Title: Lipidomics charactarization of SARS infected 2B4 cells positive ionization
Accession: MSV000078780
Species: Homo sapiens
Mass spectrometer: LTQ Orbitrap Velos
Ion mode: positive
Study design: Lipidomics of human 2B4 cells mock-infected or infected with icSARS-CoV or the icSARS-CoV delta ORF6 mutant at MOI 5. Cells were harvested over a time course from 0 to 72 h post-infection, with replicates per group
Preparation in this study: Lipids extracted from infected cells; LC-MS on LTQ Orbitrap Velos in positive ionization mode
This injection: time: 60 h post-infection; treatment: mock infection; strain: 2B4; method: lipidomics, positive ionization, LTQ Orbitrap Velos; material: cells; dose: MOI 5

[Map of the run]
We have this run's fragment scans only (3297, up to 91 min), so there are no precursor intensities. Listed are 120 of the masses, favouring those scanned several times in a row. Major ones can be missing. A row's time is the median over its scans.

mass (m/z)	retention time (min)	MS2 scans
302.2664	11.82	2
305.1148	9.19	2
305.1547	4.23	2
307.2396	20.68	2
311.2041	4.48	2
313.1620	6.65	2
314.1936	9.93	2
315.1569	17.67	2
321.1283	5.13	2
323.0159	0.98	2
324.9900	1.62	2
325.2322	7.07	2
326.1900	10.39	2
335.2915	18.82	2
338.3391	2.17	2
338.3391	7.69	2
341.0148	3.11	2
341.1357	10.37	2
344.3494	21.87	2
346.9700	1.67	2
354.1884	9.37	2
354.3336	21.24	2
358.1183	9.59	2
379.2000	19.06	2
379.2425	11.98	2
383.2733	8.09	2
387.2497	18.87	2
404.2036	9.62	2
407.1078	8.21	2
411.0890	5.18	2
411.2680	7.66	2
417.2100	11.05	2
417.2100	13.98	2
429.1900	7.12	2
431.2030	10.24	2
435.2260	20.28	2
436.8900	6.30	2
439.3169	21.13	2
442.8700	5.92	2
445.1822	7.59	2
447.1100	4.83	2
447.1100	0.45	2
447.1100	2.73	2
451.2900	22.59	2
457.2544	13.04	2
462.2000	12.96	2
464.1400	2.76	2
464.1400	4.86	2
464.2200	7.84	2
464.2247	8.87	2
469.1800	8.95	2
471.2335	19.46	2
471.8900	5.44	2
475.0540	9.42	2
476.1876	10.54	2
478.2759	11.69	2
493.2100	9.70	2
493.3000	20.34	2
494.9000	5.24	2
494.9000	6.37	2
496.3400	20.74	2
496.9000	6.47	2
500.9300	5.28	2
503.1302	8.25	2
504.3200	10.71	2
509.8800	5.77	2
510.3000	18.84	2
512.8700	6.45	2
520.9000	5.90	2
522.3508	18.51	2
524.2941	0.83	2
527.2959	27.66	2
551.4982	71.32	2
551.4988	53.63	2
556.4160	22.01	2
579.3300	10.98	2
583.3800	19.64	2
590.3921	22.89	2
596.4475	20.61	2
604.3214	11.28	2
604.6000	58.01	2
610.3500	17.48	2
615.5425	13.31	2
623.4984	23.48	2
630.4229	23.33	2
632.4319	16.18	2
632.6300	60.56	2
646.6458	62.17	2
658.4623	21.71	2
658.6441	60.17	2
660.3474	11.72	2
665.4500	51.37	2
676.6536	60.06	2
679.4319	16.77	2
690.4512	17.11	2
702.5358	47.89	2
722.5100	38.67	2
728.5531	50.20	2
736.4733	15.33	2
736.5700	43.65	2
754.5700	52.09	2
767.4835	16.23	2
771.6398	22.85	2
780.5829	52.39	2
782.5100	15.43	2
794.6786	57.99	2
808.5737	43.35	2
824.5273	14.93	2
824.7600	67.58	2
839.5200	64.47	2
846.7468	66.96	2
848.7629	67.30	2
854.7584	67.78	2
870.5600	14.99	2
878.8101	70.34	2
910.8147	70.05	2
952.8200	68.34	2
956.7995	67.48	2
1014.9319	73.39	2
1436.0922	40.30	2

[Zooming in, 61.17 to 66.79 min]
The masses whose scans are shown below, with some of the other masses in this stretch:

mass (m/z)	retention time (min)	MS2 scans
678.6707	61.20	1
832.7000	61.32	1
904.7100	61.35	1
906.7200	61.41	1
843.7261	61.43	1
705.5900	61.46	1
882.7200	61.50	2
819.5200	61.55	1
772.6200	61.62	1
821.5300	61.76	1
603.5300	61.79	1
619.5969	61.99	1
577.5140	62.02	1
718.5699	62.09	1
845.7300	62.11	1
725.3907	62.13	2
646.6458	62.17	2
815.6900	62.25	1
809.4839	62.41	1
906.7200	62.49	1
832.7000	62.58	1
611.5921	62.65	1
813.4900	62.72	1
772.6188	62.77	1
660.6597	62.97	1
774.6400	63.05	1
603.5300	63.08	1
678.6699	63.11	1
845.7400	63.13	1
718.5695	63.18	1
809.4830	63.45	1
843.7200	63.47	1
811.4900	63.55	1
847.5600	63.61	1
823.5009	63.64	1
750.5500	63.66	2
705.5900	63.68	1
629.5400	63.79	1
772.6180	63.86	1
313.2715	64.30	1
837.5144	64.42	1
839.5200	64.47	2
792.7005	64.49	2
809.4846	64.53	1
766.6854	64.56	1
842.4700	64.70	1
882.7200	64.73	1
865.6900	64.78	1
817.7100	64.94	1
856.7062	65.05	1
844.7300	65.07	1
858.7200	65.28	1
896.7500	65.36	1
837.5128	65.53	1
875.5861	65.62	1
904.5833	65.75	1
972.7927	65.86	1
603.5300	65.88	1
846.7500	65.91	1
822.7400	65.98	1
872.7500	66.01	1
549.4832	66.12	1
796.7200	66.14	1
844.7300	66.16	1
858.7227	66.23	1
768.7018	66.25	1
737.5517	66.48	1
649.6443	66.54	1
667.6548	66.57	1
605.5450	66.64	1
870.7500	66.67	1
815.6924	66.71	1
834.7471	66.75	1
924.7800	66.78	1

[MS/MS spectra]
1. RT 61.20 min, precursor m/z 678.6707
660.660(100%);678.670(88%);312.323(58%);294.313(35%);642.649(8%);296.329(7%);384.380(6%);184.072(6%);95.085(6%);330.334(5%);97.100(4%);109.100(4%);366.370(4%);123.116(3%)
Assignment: Likely formula C44H87NO3 ([M+H]+, ion C44H88NO3+). Class: Sphingolipids.
Peaks: 95.085: C7H11+; 294.313: C20H40N+; 296.329: C20H42N+; 312.323: C20H42NO+; 330.334: C20H44NO2+; 384.380: C24H50NO2+; 642.649: C44H84NO+ (loss of 2 H2O); 660.660: C44H86NO2+ (loss of H2O); 678.670: C44H88NO3+ (precursor)

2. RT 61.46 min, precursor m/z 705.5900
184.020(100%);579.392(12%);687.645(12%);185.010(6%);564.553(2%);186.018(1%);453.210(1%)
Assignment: Candidate ion formulas, none certain: C43H81N2O3S+ 0.41. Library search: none.

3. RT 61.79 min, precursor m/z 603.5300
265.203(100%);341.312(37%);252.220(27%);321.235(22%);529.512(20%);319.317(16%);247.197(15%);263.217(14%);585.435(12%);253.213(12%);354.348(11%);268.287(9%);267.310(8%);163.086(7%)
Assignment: Best ion formula, uncertain: C39H71O4+.

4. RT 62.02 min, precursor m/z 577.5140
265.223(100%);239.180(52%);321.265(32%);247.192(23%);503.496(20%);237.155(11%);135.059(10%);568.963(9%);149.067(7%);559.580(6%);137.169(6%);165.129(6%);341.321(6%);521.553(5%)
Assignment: The ion is C37H69O4+. A better scan would help confirm this.

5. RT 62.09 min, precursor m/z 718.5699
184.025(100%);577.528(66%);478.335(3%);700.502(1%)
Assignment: Best ion formula, uncertain: C40H81NO7P+. A better scan would help confirm this.

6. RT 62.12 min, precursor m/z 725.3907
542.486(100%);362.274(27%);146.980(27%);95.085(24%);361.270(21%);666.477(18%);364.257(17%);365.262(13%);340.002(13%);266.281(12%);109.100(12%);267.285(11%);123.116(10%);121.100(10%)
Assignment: Small ions: 123.116 C9H15+, 121.100 C9H13+, 109.100 C8H13+, 95.085 C7H11+. No formula scored well. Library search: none.

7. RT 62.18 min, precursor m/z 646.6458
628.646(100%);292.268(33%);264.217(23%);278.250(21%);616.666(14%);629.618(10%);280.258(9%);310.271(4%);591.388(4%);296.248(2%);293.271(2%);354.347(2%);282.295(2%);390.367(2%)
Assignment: Best ion formula, uncertain: C43H84NO2+. A better scan would help confirm this. Much of the strong signal is not assigned to this ion.

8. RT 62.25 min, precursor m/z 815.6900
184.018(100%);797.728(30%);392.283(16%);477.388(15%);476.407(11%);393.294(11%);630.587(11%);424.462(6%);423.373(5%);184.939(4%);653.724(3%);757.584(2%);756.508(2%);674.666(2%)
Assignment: Best ion formula, uncertain: C47H96N2O6P+. A better scan would help confirm this.

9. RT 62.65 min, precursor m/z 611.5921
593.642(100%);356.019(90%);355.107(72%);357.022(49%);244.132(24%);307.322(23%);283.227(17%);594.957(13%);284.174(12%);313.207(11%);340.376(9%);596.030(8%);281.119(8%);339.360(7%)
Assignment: Best ion formula, uncertain: C39H79O4+. A better scan would help confirm this. Much of the strong signal is not assigned to this ion.

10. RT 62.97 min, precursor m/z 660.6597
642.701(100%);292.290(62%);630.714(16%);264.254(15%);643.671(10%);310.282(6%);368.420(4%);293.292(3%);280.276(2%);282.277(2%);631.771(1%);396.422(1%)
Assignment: Best ion formula, uncertain: C44H86NO2+. A better scan would help confirm this. Much of the strong signal is not assigned to this ion.

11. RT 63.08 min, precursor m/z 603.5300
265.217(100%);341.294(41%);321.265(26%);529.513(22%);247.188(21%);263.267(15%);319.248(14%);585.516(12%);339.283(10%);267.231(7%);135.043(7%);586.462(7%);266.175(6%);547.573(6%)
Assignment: The ion is C39H71O4+. A better scan would help confirm this.

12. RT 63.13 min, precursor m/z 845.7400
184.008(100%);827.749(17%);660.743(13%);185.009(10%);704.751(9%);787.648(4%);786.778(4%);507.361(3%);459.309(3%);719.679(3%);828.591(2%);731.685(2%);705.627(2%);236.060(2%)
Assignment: Best ion formula, uncertain: C49H102N2O6P+.

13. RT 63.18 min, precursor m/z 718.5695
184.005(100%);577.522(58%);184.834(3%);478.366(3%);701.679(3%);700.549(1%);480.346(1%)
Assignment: Best ion formula, uncertain: C40H81NO7P+. A better scan would help confirm this.

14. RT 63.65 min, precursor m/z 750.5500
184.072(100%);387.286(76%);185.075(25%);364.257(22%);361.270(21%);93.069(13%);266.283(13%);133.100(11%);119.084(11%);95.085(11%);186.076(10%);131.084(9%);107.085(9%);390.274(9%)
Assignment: Small ions: 133.100 C10H13+, 131.084 C10H11+, 119.084 C9H11+, 107.085 C8H11+, 95.085 C7H11+, 93.069 C7H9+. No formula scored well. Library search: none.

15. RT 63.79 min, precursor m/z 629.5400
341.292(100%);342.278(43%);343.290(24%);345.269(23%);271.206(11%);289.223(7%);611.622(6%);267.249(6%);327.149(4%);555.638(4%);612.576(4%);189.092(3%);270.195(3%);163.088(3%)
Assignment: Candidate ion formulas, none certain: C36H73N2O6+ 0.10. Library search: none.

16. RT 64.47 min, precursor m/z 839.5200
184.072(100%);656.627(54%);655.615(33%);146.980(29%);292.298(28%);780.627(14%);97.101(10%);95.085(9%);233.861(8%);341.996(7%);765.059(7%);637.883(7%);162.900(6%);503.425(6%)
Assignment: Small ions: 97.101 C7H13+, 95.085 C7H11+. No formula scored well. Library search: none.

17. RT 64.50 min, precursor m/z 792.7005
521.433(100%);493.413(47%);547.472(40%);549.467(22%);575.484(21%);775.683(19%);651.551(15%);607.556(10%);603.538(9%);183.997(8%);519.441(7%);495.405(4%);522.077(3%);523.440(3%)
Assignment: The ion is C49H94NO6+. A better scan would help confirm this. Much of the strong signal is not assigned to this ion.

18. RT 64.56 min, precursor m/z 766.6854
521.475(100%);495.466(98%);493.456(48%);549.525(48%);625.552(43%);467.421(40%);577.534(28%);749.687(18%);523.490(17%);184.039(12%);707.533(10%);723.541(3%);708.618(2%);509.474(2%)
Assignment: Best ion formula, uncertain: C47H92NO6+.

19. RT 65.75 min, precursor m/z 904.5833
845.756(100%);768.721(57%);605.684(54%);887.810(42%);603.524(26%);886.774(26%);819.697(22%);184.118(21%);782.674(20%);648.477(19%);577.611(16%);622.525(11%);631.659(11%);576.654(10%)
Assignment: Best ion formula, uncertain: C47H87NO13P+. Much of the strong signal is not assigned to this ion.

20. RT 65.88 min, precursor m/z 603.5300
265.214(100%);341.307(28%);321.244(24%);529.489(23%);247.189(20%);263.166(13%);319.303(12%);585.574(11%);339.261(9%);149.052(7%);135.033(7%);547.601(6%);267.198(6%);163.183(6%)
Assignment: Best ion formula, uncertain: C39H71O4+.
Peaks: 247.189: C13H27O4+; 265.214: C17H29O2+

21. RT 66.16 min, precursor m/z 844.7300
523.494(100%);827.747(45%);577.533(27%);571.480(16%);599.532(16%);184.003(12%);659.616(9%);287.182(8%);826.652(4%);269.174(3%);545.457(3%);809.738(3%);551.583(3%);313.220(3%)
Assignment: Best ion formula, uncertain: C53H98NO6+. A better scan would help confirm this.

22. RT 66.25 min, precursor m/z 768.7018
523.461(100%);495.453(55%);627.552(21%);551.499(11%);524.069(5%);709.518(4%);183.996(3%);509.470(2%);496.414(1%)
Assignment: The ion is C47H94NO6+.

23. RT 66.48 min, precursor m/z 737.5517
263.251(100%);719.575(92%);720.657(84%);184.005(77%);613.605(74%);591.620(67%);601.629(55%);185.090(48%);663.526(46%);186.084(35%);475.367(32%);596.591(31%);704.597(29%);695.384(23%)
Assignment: Best ion formula, uncertain: C42H78N2O6P+. A better scan would help confirm this.

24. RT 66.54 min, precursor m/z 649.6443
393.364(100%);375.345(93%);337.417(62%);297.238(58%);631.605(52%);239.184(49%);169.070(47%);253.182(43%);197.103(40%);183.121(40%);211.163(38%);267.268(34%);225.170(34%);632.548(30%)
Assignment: No formula scored well. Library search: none.

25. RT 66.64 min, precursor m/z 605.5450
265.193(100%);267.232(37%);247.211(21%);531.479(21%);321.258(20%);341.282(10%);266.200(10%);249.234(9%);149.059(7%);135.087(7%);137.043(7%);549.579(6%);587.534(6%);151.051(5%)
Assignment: Best ion formula, uncertain: C39H73O4+.

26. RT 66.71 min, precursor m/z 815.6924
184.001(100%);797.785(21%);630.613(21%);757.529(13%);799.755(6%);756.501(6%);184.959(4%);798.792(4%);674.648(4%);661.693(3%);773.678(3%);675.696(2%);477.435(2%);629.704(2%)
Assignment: Best ion formula, uncertain: C47H96N2O6P+.

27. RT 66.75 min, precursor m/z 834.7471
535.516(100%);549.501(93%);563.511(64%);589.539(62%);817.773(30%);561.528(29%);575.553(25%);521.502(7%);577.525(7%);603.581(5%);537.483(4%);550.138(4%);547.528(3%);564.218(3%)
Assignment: Best ion formula, uncertain: C52H100NO6+.

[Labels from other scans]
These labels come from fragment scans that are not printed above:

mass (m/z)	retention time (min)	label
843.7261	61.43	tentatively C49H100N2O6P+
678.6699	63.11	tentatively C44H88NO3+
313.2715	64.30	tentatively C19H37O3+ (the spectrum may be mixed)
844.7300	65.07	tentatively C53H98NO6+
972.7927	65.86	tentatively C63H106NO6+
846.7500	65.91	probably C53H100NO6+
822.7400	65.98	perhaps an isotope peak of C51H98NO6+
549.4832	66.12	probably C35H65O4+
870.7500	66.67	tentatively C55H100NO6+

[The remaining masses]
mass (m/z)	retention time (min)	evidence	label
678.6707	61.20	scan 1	probably C44H87NO3 [M+H]+
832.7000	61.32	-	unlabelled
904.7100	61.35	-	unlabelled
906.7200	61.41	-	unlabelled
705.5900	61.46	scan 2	unlabelled
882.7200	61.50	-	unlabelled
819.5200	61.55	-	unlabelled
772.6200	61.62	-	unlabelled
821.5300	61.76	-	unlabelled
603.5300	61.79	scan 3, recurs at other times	tentatively C39H71O4+ (perhaps background, or a peak's tail)
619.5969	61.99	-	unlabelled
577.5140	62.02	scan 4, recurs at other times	probably C37H69O4+ (perhaps background, or a peak's tail)
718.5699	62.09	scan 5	tentatively C40H81NO7P+
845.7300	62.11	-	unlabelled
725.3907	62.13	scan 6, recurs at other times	unlabelled (perhaps background, or a peak's tail)
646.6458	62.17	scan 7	tentatively C43H84NO2+ (the spectrum may be mixed)
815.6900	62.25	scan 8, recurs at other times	tentatively C47H96N2O6P+ (perhaps background, or a peak's tail)
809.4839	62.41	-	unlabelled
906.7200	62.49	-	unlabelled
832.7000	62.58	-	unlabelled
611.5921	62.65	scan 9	tentatively C39H79O4+ (the spectrum may be mixed)
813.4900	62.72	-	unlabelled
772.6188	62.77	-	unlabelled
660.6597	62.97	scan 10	tentatively C44H86NO2+ (the spectrum may be mixed)
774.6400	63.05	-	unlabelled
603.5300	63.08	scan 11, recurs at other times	probably C39H71O4+ (perhaps background, or a peak's tail)
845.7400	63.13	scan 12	tentatively C49H102N2O6P+
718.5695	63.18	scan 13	tentatively C40H81NO7P+
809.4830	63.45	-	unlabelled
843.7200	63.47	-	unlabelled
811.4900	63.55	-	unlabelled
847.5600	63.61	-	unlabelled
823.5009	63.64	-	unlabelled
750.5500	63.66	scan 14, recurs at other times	unlabelled (perhaps background, or a peak's tail)
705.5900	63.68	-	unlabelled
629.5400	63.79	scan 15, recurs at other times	unlabelled (perhaps background, or a peak's tail)
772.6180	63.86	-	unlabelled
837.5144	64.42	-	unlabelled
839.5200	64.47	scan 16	unlabelled
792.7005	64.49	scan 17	probably C49H94NO6+ (the spectrum may be mixed)
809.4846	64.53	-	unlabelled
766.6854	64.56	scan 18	tentatively C47H92NO6+
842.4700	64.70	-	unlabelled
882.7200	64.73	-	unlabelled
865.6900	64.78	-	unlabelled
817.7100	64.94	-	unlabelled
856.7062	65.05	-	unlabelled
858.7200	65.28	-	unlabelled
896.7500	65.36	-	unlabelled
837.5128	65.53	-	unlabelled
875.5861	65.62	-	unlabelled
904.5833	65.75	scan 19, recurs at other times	tentatively C47H87NO13P+ (the spectrum may be mixed) (perhaps background, or a peak's tail)
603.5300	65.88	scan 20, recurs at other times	tentatively C39H71O4+ (perhaps background, or a peak's tail)
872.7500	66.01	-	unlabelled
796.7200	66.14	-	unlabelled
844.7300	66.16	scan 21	tentatively C53H98NO6+
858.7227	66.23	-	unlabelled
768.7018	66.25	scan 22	probably C47H94NO6+
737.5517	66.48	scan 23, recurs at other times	tentatively C42H78N2O6P+ (perhaps background, or a peak's tail)
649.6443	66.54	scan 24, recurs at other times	unlabelled (perhaps background, or a peak's tail)
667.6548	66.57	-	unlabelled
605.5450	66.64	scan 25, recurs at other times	tentatively C39H73O4+ (perhaps background, or a peak's tail)
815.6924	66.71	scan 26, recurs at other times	tentatively C47H96N2O6P+ (perhaps background, or a peak's tail)
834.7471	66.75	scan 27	tentatively C52H100NO6+
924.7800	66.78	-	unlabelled